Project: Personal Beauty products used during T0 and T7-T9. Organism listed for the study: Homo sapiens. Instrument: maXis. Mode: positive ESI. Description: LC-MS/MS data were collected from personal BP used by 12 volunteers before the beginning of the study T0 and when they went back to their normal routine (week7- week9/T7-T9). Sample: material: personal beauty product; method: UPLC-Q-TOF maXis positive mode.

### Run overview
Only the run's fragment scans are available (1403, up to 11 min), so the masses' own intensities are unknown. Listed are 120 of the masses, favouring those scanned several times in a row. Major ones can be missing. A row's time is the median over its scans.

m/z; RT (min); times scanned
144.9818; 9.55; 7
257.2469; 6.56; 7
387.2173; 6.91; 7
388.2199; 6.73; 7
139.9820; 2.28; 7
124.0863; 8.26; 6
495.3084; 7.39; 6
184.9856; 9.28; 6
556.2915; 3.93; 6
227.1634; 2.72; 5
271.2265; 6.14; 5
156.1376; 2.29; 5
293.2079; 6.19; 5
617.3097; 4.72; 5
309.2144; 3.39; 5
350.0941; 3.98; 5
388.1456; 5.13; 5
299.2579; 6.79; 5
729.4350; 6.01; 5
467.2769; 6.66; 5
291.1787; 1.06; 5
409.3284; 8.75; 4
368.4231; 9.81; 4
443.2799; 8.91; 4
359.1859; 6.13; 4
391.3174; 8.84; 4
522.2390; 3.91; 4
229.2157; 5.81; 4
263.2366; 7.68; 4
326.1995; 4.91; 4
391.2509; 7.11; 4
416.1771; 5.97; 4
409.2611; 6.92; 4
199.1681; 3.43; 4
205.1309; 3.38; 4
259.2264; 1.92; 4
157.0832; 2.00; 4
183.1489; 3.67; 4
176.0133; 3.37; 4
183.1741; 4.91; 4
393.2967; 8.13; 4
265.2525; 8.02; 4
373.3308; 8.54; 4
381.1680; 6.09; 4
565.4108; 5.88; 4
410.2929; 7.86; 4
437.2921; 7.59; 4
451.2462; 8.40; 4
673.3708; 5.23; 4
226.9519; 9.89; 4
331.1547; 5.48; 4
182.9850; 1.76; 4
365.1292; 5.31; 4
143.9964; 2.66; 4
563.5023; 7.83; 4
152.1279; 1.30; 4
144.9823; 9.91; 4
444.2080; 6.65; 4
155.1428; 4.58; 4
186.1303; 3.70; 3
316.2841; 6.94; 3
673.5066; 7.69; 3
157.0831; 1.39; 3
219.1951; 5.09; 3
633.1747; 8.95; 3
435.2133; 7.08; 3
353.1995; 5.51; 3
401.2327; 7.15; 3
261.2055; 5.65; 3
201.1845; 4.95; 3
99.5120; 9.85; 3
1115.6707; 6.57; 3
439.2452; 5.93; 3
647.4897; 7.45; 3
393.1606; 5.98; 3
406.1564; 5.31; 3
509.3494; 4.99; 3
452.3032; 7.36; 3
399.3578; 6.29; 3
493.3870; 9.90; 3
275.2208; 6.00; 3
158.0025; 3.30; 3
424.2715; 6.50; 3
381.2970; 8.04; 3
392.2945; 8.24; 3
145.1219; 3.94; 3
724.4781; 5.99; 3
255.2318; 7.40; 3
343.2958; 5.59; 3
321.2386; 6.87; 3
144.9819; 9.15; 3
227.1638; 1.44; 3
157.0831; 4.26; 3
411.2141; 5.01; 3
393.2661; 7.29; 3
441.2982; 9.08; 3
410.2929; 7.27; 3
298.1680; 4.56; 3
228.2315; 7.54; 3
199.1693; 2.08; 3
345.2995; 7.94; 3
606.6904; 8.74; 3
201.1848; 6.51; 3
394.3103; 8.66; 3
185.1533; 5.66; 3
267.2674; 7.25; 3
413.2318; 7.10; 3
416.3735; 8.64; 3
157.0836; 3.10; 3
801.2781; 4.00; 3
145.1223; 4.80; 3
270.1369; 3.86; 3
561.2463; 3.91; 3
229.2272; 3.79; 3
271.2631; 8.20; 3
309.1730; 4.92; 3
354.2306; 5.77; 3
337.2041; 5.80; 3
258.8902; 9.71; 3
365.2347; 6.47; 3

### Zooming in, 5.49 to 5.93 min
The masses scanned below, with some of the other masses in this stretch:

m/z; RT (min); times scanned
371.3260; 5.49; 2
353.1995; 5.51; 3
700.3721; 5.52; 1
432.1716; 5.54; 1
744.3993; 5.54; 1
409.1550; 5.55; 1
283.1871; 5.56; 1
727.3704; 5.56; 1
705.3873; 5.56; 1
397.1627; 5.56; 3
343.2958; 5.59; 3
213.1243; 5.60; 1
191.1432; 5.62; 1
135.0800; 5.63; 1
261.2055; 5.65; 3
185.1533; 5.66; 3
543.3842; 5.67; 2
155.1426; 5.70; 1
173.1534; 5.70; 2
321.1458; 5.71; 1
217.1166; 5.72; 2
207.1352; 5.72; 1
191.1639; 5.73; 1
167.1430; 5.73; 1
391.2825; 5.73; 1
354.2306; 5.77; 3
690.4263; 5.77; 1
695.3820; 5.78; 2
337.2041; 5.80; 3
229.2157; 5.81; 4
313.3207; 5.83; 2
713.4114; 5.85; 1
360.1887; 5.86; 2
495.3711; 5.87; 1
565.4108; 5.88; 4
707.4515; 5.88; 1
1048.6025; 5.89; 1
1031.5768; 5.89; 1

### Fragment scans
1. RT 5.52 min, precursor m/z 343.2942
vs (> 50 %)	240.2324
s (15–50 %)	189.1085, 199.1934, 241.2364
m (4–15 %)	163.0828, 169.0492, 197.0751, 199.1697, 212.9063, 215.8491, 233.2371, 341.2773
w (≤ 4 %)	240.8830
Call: Best ion formula, uncertain: C19H39N2O3+. Estimated probability 0.67. Class: Carboxylic acids and derivatives.
Fragment ions: 240.2324 C15H30NO+; 199.1697 C12H23O2+

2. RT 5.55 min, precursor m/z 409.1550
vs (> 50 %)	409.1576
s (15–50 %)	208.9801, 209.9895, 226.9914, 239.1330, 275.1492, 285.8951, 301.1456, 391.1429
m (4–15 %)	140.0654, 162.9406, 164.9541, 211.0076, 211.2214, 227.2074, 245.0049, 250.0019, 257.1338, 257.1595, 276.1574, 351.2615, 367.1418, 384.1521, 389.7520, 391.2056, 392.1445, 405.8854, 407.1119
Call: Mass differences fit H2O to 391.1429, C2H2O to 367.1418. No confident formula. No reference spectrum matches.

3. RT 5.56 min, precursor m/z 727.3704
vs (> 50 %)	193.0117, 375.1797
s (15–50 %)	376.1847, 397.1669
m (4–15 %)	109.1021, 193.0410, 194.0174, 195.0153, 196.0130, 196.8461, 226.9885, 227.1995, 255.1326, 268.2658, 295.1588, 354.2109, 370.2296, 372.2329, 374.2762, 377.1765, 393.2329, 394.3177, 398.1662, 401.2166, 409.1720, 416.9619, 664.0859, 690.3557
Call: Likely formula C16H32O6S ([2M+Na]+, ion C32H64NaO12S2+). Estimated probability 0.88. Class: Fatty Acyls. This ion alone may not settle the call.
Fragment ions: 393.2329 C19H37O6S+; 295.1588 C13H27O5S+; 227.1995 C14H27O2+; 109.1021 C8H13+

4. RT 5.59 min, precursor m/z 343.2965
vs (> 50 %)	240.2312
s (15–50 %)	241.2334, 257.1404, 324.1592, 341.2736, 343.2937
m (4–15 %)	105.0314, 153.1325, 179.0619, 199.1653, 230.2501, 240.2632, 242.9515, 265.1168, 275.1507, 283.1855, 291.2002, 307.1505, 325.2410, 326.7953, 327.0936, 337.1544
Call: Best ion formula, uncertain: C19H39N2O3+. Much of the strong signal is not assigned to this ion.

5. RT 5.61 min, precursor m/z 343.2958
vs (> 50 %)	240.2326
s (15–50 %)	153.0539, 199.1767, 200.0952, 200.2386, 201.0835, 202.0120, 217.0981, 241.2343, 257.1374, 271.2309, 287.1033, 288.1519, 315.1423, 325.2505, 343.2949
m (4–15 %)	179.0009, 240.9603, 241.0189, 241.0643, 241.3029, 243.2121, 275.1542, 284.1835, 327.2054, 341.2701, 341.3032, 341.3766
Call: Best ion formula, uncertain: C19H39N2O3+. Much of the strong signal is not assigned to this ion.

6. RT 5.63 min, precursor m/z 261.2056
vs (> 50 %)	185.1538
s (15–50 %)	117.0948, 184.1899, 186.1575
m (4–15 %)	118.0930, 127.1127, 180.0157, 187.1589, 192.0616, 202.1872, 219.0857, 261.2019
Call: Small ions: 127.1127 C8H15O+. Ranked ion formulas (unconfirmed): C14H29O4+ 0.18. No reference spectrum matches.

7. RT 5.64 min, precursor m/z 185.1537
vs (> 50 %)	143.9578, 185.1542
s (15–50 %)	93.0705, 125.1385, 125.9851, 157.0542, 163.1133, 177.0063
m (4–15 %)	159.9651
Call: Composition C11H21O2+; not identified further. This scan alone may not settle the call.

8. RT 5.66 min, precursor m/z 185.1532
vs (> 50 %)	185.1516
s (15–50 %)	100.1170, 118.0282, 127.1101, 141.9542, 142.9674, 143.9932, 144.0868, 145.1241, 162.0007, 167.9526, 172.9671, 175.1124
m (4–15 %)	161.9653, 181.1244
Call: Composition C11H21O2+; not identified further. This scan alone may not settle the call. Much of the strong signal is not assigned to this ion.

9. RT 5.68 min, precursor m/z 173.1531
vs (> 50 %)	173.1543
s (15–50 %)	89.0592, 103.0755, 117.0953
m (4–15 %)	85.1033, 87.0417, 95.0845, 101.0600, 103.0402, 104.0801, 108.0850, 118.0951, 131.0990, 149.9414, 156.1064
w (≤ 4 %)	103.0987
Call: Likely formula C10H20O2 ([M+H]+, ion C10H21O2+).

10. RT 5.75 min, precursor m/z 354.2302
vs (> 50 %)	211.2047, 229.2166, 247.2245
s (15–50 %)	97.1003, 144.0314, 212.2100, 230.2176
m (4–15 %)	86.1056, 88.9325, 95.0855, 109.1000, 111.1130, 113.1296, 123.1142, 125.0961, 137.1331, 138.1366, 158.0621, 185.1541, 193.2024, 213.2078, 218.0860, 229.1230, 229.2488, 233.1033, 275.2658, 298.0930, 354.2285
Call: Best ion formula, uncertain: C16H36NO5S+. This ion alone may not settle the call. Estimated probability 0.79.
Fragment ions: 354.2285 C16H36NO5S+ (precursor); 247.2245 C14H31O3+; 229.2166 C14H29O2+; 211.2047 C14H27O+; 185.1541 C11H21O2+; 158.0621 C7H12NOS+; 137.1331 C10H17+; 125.0961 C8H13O+; 109.1000 C8H13+; 97.1003 C7H13+; 95.0855 C7H11+

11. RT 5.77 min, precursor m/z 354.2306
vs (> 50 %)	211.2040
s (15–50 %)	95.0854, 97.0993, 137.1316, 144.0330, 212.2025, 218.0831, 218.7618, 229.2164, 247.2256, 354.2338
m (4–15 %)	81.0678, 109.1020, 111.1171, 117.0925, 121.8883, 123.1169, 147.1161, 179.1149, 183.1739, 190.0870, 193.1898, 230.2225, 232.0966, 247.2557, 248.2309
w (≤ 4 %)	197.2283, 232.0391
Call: Best ion formula, uncertain: C16H36NO5S+. Estimated probability 0.57.
Fragment ions: 354.2338 C16H36NO5S+ (precursor); 247.2256 C14H31O3+; 229.2164 C14H29O2+; 212.2025 C13H26NO+; 211.2040 C14H27O+; 183.1739 C12H23O+; 147.1161 C11H15+; 137.1316 C10H17+; 123.1169 C9H15+; 111.1171 C8H15+; 109.1020 C8H13+; 95.0854 C7H11+

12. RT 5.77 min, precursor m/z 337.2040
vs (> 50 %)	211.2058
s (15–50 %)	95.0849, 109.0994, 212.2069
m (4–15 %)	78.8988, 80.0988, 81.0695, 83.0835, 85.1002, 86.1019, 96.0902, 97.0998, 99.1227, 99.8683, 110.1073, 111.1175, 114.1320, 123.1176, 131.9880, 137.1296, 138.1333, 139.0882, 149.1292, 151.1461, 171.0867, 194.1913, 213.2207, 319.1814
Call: Best ion formula, uncertain: C16H33O5S+. This ion alone may not settle the call. Estimated probability 0.64.
Fragment ions: 213.2207 C14H29O+; 211.2058 C14H27O+; 123.1176 C9H15+; 111.1175 C8H15+; 97.0998 C7H13+; 95.0849 C7H11+; 85.1002 C6H13+; 81.0695 C6H9+

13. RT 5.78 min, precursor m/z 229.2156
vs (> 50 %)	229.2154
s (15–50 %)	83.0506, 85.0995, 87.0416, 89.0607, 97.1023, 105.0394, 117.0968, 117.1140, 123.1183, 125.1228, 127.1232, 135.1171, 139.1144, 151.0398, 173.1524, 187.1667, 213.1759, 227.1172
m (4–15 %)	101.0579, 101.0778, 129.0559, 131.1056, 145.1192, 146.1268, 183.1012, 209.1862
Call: Best ion formula, uncertain: C14H29O2+. This scan alone may not settle the call. Much of the strong signal is not assigned to this ion.

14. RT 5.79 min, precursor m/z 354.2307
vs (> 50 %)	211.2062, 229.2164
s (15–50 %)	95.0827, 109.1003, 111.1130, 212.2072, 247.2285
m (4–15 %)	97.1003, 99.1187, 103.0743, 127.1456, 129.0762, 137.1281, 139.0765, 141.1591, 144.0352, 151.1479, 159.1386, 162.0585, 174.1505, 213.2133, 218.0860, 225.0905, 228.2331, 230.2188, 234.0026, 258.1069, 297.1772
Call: Best ion formula, uncertain: C16H36NO5S+. Estimated probability 0.57.
Chance of each structure for C16H32O5S [M+NH4]+: 2-tetradecanoyloxyethanesulfonic acid, CCCCCCCCCCCCCC(=O)OCCS(=O)(=O)O 0.45; not listed 0.55
Fragment ions: 247.2285 C14H31O3+; 229.2164 C14H29O2+; 228.2331 C14H30NO+; 211.2062 C14H27O+; 162.0585 C6H12NO2S+; 159.1386 C9H19O2+; 151.1479 C11H19+; 139.0765 C8H11O2+; 109.1003 C8H13+; 103.0743 C5H11O2+; 97.1003 C7H13+

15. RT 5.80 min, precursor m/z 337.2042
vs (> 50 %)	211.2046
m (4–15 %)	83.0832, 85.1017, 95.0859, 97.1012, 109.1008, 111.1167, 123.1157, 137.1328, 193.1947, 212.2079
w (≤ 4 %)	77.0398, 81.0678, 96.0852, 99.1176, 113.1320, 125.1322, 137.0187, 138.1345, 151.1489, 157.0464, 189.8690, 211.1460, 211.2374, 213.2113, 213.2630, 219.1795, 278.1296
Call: Likely formula C16H32O5S ([M+H]+, ion C16H33O5S+). Estimated probability 0.94.
Chance of each structure for C16H32O5S [M+H]+: 2-tetradecanoyloxyethanesulfonic acid, CCCCCCCCCCCCCC(=O)OCCS(=O)(=O)O 0.24; not listed 0.76
Fragment ions: 211.2046 C14H27O+; 193.1947 C14H25+; 137.1328 C10H17+; 123.1157 C9H15+; 111.1167 C8H15+; 109.1008 C8H13+; 97.1012 C7H13+; 95.0859 C7H11+; 85.1017 C6H13+

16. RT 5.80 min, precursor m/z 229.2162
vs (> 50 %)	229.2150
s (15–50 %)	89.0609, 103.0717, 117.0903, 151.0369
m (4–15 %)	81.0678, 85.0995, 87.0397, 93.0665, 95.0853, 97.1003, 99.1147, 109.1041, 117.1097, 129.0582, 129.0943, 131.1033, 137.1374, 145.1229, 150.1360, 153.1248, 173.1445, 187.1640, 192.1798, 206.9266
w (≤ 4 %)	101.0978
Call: Composition C14H29O2+; not identified further.

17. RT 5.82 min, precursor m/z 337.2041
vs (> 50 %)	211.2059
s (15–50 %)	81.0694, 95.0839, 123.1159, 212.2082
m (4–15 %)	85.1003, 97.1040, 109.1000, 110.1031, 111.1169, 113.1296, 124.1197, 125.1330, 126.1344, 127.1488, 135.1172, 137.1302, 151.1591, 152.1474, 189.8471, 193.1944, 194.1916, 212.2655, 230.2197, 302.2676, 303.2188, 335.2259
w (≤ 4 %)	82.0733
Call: Likely formula C16H32O5S ([M+H]+, ion C16H33O5S+). Estimated probability 0.92.
Chance of each structure for C16H32O5S [M+H]+: 2-tetradecanoyloxyethanesulfonic acid, CCCCCCCCCCCCCC(=O)OCCS(=O)(=O)O 0.23; not listed 0.77
Fragment ions: 303.2188 C16H31O5+ (loss of H2S); 211.2059 C14H27O+; 193.1944 C14H25+; 135.1172 C10H15+; 127.1488 C9H19+; 125.1330 C9H17+; 123.1159 C9H15+; 111.1169 C8H15+; 109.1000 C8H13+; 85.1003 C6H13+; 81.0694 C6H9+

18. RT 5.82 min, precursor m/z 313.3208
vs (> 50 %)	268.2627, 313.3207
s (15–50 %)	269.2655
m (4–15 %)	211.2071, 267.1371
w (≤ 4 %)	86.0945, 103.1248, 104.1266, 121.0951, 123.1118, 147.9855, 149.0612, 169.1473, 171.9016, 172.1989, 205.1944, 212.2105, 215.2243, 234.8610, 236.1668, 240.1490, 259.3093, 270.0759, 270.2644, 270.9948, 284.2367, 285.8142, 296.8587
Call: Mass differences fit C2H7N to 268.2627. Ranked ion formulas (unconfirmed): C19H41N2O+ 0.21. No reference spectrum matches.

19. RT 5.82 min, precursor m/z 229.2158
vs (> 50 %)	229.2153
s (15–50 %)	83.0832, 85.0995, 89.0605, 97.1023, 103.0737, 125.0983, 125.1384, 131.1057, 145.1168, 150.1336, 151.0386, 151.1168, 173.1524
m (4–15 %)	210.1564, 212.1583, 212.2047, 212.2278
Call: Composition C14H29O2+; not identified further.

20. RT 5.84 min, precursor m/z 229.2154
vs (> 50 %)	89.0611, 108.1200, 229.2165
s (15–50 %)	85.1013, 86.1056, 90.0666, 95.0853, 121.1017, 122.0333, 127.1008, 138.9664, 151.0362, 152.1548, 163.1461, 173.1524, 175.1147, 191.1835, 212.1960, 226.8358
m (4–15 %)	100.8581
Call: Best ion formula, uncertain: C14H29O2+. This scan alone may not settle the call.

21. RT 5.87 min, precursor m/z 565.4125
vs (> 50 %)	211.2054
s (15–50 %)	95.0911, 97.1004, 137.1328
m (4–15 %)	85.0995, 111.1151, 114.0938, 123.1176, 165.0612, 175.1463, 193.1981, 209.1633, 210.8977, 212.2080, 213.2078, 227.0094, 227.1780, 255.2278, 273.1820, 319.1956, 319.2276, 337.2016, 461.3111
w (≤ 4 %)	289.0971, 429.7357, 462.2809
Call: Small ions: 137.1328 C10H17+, 123.1176 C9H15+, 97.1004 C7H13+. No confident formula. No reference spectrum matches.

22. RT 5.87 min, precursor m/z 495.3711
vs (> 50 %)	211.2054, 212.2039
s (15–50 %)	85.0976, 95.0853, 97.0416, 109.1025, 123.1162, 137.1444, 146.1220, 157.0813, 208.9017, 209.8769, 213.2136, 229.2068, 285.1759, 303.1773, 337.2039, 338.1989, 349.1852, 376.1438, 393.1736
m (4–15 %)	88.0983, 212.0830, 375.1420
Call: Small ions: 109.1025 C8H13+, 95.0853 C7H11+. No confident formula. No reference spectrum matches.

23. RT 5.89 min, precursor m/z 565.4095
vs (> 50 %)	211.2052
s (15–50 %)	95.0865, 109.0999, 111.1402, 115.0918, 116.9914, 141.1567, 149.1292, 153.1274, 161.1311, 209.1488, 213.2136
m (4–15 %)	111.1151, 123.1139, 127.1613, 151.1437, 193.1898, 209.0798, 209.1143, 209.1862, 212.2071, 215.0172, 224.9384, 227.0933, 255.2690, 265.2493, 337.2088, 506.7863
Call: Best ion formula, uncertain: C33H57O7+.

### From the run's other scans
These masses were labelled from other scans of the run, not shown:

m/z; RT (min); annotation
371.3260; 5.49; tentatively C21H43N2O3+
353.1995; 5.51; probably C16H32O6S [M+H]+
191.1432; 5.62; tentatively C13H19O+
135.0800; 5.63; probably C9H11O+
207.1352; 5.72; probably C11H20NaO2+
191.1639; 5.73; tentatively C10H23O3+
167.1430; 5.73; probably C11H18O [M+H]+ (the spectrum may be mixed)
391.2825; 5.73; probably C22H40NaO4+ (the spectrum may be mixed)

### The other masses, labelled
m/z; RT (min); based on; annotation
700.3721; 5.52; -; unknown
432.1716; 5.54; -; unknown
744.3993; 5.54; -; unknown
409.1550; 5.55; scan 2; unknown
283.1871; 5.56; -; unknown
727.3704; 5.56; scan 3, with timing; probably [2M+Na]+ of the molecule that gives 353.1995 (C16H32O6S)
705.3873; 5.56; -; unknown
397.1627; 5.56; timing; probably [M+2Na-H]+ of the molecule that gives 353.1995 (C16H32O6S)
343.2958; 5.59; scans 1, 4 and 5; tentatively C19H39N2O3+
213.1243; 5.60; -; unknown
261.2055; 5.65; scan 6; unknown
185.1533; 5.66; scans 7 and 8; probably C11H21O2+
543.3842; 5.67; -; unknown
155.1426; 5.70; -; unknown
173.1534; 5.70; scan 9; probably C10H20O2 [M+H]+
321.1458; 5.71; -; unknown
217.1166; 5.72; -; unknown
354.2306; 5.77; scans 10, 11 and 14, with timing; probably [M+NH4]+ of the molecule that gives 337.2041 (C16H32O5S)
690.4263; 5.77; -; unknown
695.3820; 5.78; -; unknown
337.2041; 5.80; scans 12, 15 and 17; probably C16H32O5S [M+H]+
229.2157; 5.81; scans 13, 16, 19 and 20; tentatively C14H29O2+ (the spectrum may be mixed)
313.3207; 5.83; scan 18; unknown
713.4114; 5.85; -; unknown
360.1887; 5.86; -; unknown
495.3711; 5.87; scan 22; unknown
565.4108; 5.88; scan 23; tentatively C33H57O7+
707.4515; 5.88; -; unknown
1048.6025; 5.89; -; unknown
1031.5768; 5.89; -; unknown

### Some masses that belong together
- At 5.51 min, 3 masses probably come from one molecule, C16H32O6S: 353.1995 [M+H]+, 397.1627 [M+2Na-H]+ and 727.3704 [2M+Na]+.
- At 5.80 min, 2 masses probably come from one molecule, C16H32O5S: 337.2041 [M+H]+ and 354.2306 [M+NH4]+.